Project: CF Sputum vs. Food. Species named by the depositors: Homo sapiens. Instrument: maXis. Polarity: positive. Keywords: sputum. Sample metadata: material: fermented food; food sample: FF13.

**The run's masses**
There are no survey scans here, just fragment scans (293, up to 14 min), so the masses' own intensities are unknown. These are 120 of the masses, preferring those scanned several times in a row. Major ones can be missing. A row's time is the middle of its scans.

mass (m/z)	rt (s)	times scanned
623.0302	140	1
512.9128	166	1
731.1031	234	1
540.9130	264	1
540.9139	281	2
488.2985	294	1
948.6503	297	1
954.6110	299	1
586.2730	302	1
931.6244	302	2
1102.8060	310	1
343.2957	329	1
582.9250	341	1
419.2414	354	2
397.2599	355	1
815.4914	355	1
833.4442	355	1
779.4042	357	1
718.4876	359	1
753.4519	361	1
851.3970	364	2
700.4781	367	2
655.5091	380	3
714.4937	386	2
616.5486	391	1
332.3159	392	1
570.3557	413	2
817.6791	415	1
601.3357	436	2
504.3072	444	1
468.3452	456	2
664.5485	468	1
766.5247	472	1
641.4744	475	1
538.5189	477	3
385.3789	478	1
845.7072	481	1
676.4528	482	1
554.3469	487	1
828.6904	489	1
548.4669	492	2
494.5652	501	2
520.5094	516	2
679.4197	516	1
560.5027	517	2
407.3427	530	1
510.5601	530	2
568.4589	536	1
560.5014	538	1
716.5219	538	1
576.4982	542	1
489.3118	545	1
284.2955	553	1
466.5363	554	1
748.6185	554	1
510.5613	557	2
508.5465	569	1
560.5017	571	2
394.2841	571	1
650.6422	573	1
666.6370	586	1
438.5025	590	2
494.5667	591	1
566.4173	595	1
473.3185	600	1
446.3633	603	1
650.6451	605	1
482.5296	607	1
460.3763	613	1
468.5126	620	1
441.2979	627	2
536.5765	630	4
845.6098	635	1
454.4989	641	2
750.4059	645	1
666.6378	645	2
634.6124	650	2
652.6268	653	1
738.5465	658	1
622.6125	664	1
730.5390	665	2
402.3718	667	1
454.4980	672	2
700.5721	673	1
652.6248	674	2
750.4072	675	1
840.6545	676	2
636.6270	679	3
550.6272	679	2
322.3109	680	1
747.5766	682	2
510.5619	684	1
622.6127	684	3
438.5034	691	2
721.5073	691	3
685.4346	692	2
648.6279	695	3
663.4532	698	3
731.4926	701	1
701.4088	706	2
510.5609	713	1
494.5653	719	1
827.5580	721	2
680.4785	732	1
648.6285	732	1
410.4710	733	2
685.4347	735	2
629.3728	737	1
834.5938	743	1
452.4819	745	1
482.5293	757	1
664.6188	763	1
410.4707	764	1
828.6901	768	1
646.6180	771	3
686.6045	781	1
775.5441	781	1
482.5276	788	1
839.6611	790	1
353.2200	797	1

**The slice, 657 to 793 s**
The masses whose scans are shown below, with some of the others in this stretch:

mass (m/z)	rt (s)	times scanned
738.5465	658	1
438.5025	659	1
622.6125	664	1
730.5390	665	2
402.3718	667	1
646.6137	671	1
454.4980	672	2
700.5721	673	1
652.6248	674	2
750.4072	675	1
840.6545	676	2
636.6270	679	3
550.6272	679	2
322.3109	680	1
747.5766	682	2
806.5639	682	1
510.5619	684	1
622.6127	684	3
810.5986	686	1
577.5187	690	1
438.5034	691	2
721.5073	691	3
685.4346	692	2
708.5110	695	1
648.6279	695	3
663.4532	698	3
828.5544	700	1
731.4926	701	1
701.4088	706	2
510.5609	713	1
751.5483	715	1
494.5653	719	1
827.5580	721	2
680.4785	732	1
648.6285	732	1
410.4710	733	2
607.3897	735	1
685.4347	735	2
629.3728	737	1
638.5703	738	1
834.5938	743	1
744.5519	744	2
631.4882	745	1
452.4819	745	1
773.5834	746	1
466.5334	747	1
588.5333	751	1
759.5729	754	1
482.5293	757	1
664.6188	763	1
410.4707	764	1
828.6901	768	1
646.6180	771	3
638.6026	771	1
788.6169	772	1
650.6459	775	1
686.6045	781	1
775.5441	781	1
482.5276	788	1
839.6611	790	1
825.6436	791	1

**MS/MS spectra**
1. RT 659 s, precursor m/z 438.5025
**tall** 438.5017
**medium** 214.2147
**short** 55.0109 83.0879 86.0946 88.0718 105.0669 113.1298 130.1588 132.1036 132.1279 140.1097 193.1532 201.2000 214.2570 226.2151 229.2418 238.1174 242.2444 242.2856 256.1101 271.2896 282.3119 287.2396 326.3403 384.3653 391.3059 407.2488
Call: Ion formula probably C30H64N+. A better scan would help confirm this.

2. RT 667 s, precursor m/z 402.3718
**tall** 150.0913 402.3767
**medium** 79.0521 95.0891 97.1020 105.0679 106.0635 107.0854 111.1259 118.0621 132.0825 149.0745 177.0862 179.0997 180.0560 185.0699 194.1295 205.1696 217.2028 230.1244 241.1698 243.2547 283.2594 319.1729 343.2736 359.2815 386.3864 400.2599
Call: Low-mass fragments fit 107.0854 C8H11+, 97.1020 C7H13+.

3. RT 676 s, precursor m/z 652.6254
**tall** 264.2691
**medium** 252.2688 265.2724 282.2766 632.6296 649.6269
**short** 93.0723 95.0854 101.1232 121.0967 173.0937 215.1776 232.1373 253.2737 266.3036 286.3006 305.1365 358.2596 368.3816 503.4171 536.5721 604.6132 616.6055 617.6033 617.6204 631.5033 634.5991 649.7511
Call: Likely formula C41H81NO4 ([M+H]+, ion C41H82NO4+). (p = 0.84).
Peak formulas, by exact mass: 616.6055: C41H78NO2+ loss of 2 H2O; 264.2691: C18H34N+; 252.2688: C17H34N+; 95.0854: C7H11+

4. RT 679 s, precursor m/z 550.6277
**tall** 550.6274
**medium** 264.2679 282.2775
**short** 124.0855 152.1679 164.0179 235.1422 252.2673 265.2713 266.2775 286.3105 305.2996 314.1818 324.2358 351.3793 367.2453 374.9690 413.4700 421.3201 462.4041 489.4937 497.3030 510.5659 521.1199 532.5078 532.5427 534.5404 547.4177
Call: Ion formula probably C38H80N+.

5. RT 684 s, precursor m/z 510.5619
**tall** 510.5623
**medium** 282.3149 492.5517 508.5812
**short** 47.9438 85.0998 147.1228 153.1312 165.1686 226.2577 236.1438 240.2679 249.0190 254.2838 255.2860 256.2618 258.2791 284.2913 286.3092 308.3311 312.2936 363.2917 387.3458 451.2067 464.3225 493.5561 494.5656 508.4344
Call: Ion formula probably C34H72NO+.

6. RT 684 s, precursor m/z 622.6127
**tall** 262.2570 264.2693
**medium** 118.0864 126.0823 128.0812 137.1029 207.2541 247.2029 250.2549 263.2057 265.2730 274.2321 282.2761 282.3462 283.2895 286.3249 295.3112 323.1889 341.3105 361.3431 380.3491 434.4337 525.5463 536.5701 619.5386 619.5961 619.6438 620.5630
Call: Probably Cer 40:1;O2, C40H79NO3, as [M+H]+. Much of the strong signal is not assigned to this ion.

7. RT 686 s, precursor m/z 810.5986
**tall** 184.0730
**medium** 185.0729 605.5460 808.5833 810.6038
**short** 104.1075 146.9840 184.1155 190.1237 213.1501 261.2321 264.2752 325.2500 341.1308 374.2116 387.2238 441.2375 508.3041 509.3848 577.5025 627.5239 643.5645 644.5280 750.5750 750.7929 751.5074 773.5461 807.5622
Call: Likely formula C46H84NO8P ([M+H]+, ion C46H85NO8P+). (p = 0.84). Likely class: Glycerophospholipids.
Peak formulas, by exact mass: 810.6038: C46H85NO8P+ (precursor); 644.5280: C40H70NO5+; 643.5645: C42H75O4+; 508.3041: C24H47NO8P+; 341.1308: C20H22O3P+; 325.2500: C16H38O4P+; 190.1237: C12H16NO+; 146.9840: C4H4O4P+; 104.1075: C5H14NO+

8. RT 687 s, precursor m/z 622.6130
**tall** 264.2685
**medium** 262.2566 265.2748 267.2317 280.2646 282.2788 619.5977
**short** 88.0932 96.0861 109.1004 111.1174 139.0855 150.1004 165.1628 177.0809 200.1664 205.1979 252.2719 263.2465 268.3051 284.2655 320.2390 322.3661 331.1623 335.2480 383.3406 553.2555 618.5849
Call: Cer 18:1;O2/22:0, C40H79NO3, [M+H]+; ceramide by its class-specific fragments.
Peak formulas, by exact mass: 282.2788: C18H36NO+; 280.2646: C18H34NO+; 267.2317: C17H31O2+; 264.2685: C18H34N+; 111.1174: C8H15+; 109.1004: C8H13+

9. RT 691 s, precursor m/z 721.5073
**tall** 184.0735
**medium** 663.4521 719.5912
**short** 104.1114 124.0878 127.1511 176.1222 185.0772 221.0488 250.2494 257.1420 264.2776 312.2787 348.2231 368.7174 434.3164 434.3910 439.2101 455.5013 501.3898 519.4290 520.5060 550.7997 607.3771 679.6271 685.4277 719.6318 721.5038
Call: Ion formula probably C44H70N2O4P+. This ion alone may not settle the call. (p = 0.61).
Peak formulas, by exact mass: 721.5038: C44H70N2O4P+ (precursor); 663.4521: C42H64O4P+ loss of C2H6N2; 519.4290: C28H60N2O4P+

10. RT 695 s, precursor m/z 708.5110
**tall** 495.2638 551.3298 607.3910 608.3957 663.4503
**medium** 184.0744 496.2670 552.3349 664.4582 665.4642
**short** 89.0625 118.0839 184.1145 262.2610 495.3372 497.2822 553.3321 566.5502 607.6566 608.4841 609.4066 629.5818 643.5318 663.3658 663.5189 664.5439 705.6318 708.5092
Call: Ranked ion formulas (unconfirmed): C37H76NO7P2+, score 0.18.

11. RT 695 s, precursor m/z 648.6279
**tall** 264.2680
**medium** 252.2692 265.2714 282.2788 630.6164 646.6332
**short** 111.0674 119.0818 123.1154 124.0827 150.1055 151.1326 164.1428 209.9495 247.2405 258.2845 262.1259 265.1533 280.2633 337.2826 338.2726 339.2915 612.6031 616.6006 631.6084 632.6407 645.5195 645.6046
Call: Fragments are those of a ceramide. Mass fits Cer 18:1;O2/24:1, C42H81NO3, as [M+H]+.
Peak formulas, by exact mass: 630.6164: C42H80NO2+ loss of H2O; 616.6006: C41H78NO2+ loss of CH4O; 339.2915: C21H39O3+; 282.2788: C18H36NO+; 280.2633: C18H34NO+; 264.2680: C18H34N+; 252.2692: C17H34N+

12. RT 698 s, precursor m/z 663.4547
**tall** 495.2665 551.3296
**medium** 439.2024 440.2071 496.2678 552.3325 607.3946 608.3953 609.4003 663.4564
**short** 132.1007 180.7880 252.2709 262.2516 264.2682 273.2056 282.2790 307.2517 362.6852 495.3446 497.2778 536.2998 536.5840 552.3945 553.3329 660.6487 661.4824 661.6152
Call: [M+H]+ of C42H63O4P, probably Tris(2,4-di-tert-butylphenyl)phosphate, CC(C)(C)c1ccc(OP(=O)(Oc2ccc(C(C)(C)C)cc2C(C)(C)C)Oc2ccc(C(C)(C)C)cc2C(C)(C)C)c(C(C)(C)C)c1. (p = 0.81).
Peak formulas, by exact mass: 663.4564: C42H64O4P+ (precursor); 607.3946: C38H56O4P+ loss of C4H8; 551.3296: C34H48O4P+; 495.2665: C30H40O4P+; 439.2024: C26H32O4P+
Candidates for C42H63O4P [M+H]+, with the chance of each: Tris(2,4-di-tert-butylphenyl)phosphate, CC(C)(C)c1ccc(OP(=O)(Oc2ccc(C(C)(C)C)cc2C(C)(C)C)Oc2ccc(C(C)(C)C)cc2C(C)(C)C)c(C(C)(C)C)c1 0.81; not listed 0.19

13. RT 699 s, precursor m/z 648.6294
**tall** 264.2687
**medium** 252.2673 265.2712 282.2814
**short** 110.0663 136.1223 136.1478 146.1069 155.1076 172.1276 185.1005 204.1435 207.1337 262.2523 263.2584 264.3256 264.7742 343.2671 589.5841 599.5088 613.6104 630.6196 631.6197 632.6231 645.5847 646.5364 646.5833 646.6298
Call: Level 3: Cer 18:1;O2/24:1 | C42H81NO3 | [M+H]+.
Peak formulas, by exact mass: 264.2687: C18H34N+; 262.2523: C18H32N+

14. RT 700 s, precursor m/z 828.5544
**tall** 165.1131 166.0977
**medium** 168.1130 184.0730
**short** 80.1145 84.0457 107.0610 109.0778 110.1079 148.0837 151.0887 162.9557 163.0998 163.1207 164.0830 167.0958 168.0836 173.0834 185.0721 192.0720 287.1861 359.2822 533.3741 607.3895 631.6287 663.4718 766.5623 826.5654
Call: Ion formula probably C48H79NO8P+. (p = 0.75).
Peak formulas, by exact mass: 607.3895: C38H56O4P+; 533.3741: C32H54O4P+; 287.1861: C15H27O5+; 165.1131: C7H17O4+

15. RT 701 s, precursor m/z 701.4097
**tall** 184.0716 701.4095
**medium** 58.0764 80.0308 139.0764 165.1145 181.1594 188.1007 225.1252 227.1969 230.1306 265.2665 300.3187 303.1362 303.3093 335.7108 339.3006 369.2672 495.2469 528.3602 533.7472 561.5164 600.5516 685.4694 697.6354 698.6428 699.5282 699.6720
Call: Low-mass fragments fit 139.0764 C8H11O2+.

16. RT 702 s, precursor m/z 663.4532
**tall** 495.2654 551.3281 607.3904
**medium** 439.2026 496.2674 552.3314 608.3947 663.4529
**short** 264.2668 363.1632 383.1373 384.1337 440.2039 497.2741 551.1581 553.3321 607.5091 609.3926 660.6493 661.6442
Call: Neutral formula C42H63O4P ([M+H]+); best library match Tris(2,4-di-tert-butylphenyl)phosphate, SMILES CC(C)(C)c1ccc(OP(=O)(Oc2ccc(C(C)(C)C)cc2C(C)(C)C)Oc2ccc(C(C)(C)C)cc2C(C)(C)C)c(C(C)(C)C)c1.
Peak formulas, by exact mass: 663.4529: C42H64O4P+ (precursor); 607.3904: C38H56O4P+ loss of C4H8; 551.3281: C34H48O4P+; 495.2654: C30H40O4P+; 439.2026: C26H32O4P+

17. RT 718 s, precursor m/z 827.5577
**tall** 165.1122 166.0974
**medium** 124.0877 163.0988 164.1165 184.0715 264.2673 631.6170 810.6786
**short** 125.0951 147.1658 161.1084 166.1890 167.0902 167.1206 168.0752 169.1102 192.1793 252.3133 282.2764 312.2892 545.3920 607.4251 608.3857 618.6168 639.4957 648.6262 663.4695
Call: Low-mass fragments fit 166.0974 C8H12N3O+.

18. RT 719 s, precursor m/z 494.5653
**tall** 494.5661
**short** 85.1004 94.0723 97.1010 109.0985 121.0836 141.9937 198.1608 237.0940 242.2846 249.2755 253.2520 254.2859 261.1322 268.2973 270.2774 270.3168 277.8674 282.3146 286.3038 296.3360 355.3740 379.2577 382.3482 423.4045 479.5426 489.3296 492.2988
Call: Ion formula probably C34H72N+.

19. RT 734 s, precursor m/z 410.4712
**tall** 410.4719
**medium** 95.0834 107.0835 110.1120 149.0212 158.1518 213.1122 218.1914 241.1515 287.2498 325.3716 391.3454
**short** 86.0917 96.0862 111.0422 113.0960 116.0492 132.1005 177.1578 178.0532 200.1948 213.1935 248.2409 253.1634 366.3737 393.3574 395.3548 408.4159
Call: Ion formula probably C28H60N+.

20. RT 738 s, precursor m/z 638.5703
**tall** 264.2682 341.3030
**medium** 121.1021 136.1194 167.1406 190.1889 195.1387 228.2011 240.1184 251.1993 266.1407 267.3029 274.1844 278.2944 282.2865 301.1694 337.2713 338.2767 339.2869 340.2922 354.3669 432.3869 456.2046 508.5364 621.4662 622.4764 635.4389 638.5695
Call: Ion formula probably C39H76NO5+.

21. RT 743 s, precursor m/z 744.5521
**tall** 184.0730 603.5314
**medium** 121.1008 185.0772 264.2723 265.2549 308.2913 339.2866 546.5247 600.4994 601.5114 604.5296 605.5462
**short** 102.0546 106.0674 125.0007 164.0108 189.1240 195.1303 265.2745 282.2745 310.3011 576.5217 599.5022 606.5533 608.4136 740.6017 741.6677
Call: The ion is C41H79NO8P+. (p = 0.98).
Peak formulas, by exact mass: 604.5296: C38H70NO4+; 600.4994: C38H66NO4+; 599.5022: C39H67O4+; 546.5247: C36H68NO2+; 164.0108: C4H7NO4P+; 125.0007: C2H6O4P+; 121.1008: C9H13+; 102.0546: C4H8NO2+

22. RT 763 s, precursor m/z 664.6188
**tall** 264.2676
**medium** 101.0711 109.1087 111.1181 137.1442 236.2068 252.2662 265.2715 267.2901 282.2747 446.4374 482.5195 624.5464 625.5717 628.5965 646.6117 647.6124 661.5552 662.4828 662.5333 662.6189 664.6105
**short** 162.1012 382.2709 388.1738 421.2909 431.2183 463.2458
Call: Precursor loses 2 H2O to 628.5965. Low-mass fragments fit 101.0711 C4H9N2O+.

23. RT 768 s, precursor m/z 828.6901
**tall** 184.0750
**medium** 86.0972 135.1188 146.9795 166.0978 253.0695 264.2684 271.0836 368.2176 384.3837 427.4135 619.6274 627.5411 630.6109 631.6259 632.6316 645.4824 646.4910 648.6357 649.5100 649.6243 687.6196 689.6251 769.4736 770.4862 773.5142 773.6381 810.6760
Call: Low-mass fragments fit 86.0972 C5H12N+.

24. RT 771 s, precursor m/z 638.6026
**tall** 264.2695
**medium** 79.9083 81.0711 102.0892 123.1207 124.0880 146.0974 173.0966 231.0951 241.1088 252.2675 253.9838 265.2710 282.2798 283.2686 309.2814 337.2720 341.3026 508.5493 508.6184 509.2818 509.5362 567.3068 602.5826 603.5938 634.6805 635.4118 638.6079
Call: Precursor loses 2 H2O to 602.5826. Low-mass fragments fit 146.0974 C10H12N+.

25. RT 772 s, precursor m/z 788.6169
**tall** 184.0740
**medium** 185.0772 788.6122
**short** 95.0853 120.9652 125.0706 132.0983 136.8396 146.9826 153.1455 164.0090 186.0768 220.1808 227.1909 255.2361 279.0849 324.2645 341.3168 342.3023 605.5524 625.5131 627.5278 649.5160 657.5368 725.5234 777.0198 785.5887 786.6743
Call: Likely formula C44H86NO8P ([M+H]+, ion C44H87NO8P+). (p = 0.96).
Peak formulas, by exact mass: 788.6122: C44H87NO8P+ (precursor); 649.5160: C36H74O7P+

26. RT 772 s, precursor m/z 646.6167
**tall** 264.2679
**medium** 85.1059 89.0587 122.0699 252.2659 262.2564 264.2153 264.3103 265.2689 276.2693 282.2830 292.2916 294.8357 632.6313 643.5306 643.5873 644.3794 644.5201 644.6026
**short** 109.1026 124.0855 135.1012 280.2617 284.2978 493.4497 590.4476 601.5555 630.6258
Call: Ion formula probably C42H80NO3+. A better scan would help confirm this. Much of the strong signal is not assigned to this ion.

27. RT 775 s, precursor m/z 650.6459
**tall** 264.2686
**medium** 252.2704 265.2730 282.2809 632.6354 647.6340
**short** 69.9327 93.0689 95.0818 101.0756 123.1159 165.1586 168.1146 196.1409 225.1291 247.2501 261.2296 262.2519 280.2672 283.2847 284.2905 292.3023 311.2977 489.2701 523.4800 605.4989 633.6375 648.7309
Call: Lipid: Cer 18:1;O2/24:0 (C42H83NO3, [M+H]+).
Peak formulas, by exact mass: 632.6354: C42H82NO2+ loss of H2O; 282.2809: C18H36NO+; 264.2686: C18H34N+

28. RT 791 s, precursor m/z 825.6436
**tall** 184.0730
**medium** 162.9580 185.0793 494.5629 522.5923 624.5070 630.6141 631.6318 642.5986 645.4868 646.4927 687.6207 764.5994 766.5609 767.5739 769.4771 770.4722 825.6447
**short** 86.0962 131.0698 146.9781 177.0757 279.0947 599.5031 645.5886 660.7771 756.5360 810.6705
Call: Ion formula probably C47H90N2O7P+.
Peak formulas, by exact mass: 825.6447: C47H90N2O7P+ (precursor); 767.5739: C43H80N2O7P+ loss of C4H10; 764.5994: C45H83NO6P+ loss of C2H7NO; 645.4868: C36H70O7P+; 131.0698: C6H11O3+; 86.0962: C5H12N+

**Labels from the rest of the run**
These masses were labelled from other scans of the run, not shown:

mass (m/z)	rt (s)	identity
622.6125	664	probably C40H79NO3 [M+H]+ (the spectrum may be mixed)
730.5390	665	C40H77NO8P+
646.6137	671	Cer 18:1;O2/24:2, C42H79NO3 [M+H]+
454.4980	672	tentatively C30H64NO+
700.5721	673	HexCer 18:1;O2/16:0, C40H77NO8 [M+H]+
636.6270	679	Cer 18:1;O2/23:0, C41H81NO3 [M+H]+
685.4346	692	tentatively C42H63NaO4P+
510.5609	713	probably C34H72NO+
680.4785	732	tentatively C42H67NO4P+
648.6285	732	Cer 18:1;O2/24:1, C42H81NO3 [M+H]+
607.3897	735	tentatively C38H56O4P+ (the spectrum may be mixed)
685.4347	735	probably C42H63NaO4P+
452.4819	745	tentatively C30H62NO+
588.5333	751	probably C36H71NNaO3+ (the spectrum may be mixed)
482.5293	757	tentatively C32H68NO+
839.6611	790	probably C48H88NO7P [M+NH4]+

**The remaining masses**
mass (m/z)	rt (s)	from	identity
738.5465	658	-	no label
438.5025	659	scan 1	tentatively C30H64N+
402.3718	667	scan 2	no label
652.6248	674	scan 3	probably C41H81NO4 [M+H]+
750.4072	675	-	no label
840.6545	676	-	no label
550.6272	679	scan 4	tentatively C38H80N+
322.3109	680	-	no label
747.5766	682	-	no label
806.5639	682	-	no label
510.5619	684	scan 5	tentatively C34H72NO+
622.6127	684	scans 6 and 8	likely Cer 40:1;O2, C40H79NO3 [M+H]+ (the spectrum may be mixed)
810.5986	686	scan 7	probably C46H84NO8P [M+H]+
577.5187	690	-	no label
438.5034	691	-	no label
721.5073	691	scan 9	tentatively C44H70N2O4P+
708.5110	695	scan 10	no label
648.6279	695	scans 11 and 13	Cer 18:1;O2/24:1, C42H81NO3 [M+H]+
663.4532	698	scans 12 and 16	likely Tris(2,4-di-tert-butylphenyl)phosphate, C42H63O4P [M+H]+, usually a lab contaminant
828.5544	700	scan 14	tentatively C48H79NO8P+
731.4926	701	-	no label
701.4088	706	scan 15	no label
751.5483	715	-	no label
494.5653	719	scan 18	tentatively C34H72N+
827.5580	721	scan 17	no label
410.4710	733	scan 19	tentatively C28H60N+
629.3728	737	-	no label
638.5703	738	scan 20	tentatively C39H76NO5+
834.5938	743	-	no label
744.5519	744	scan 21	C41H79NO8P+
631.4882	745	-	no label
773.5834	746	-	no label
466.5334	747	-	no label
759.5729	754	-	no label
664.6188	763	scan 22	no label
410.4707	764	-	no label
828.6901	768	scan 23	no label
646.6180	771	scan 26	tentatively C42H80NO3+ (the spectrum may be mixed)
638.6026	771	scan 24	no label
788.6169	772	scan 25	probably C44H86NO8P [M+H]+
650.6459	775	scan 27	Cer 18:1;O2/24:0, C42H83NO3 [M+H]+
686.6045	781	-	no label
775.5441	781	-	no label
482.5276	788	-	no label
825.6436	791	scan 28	tentatively C47H90N2O7P+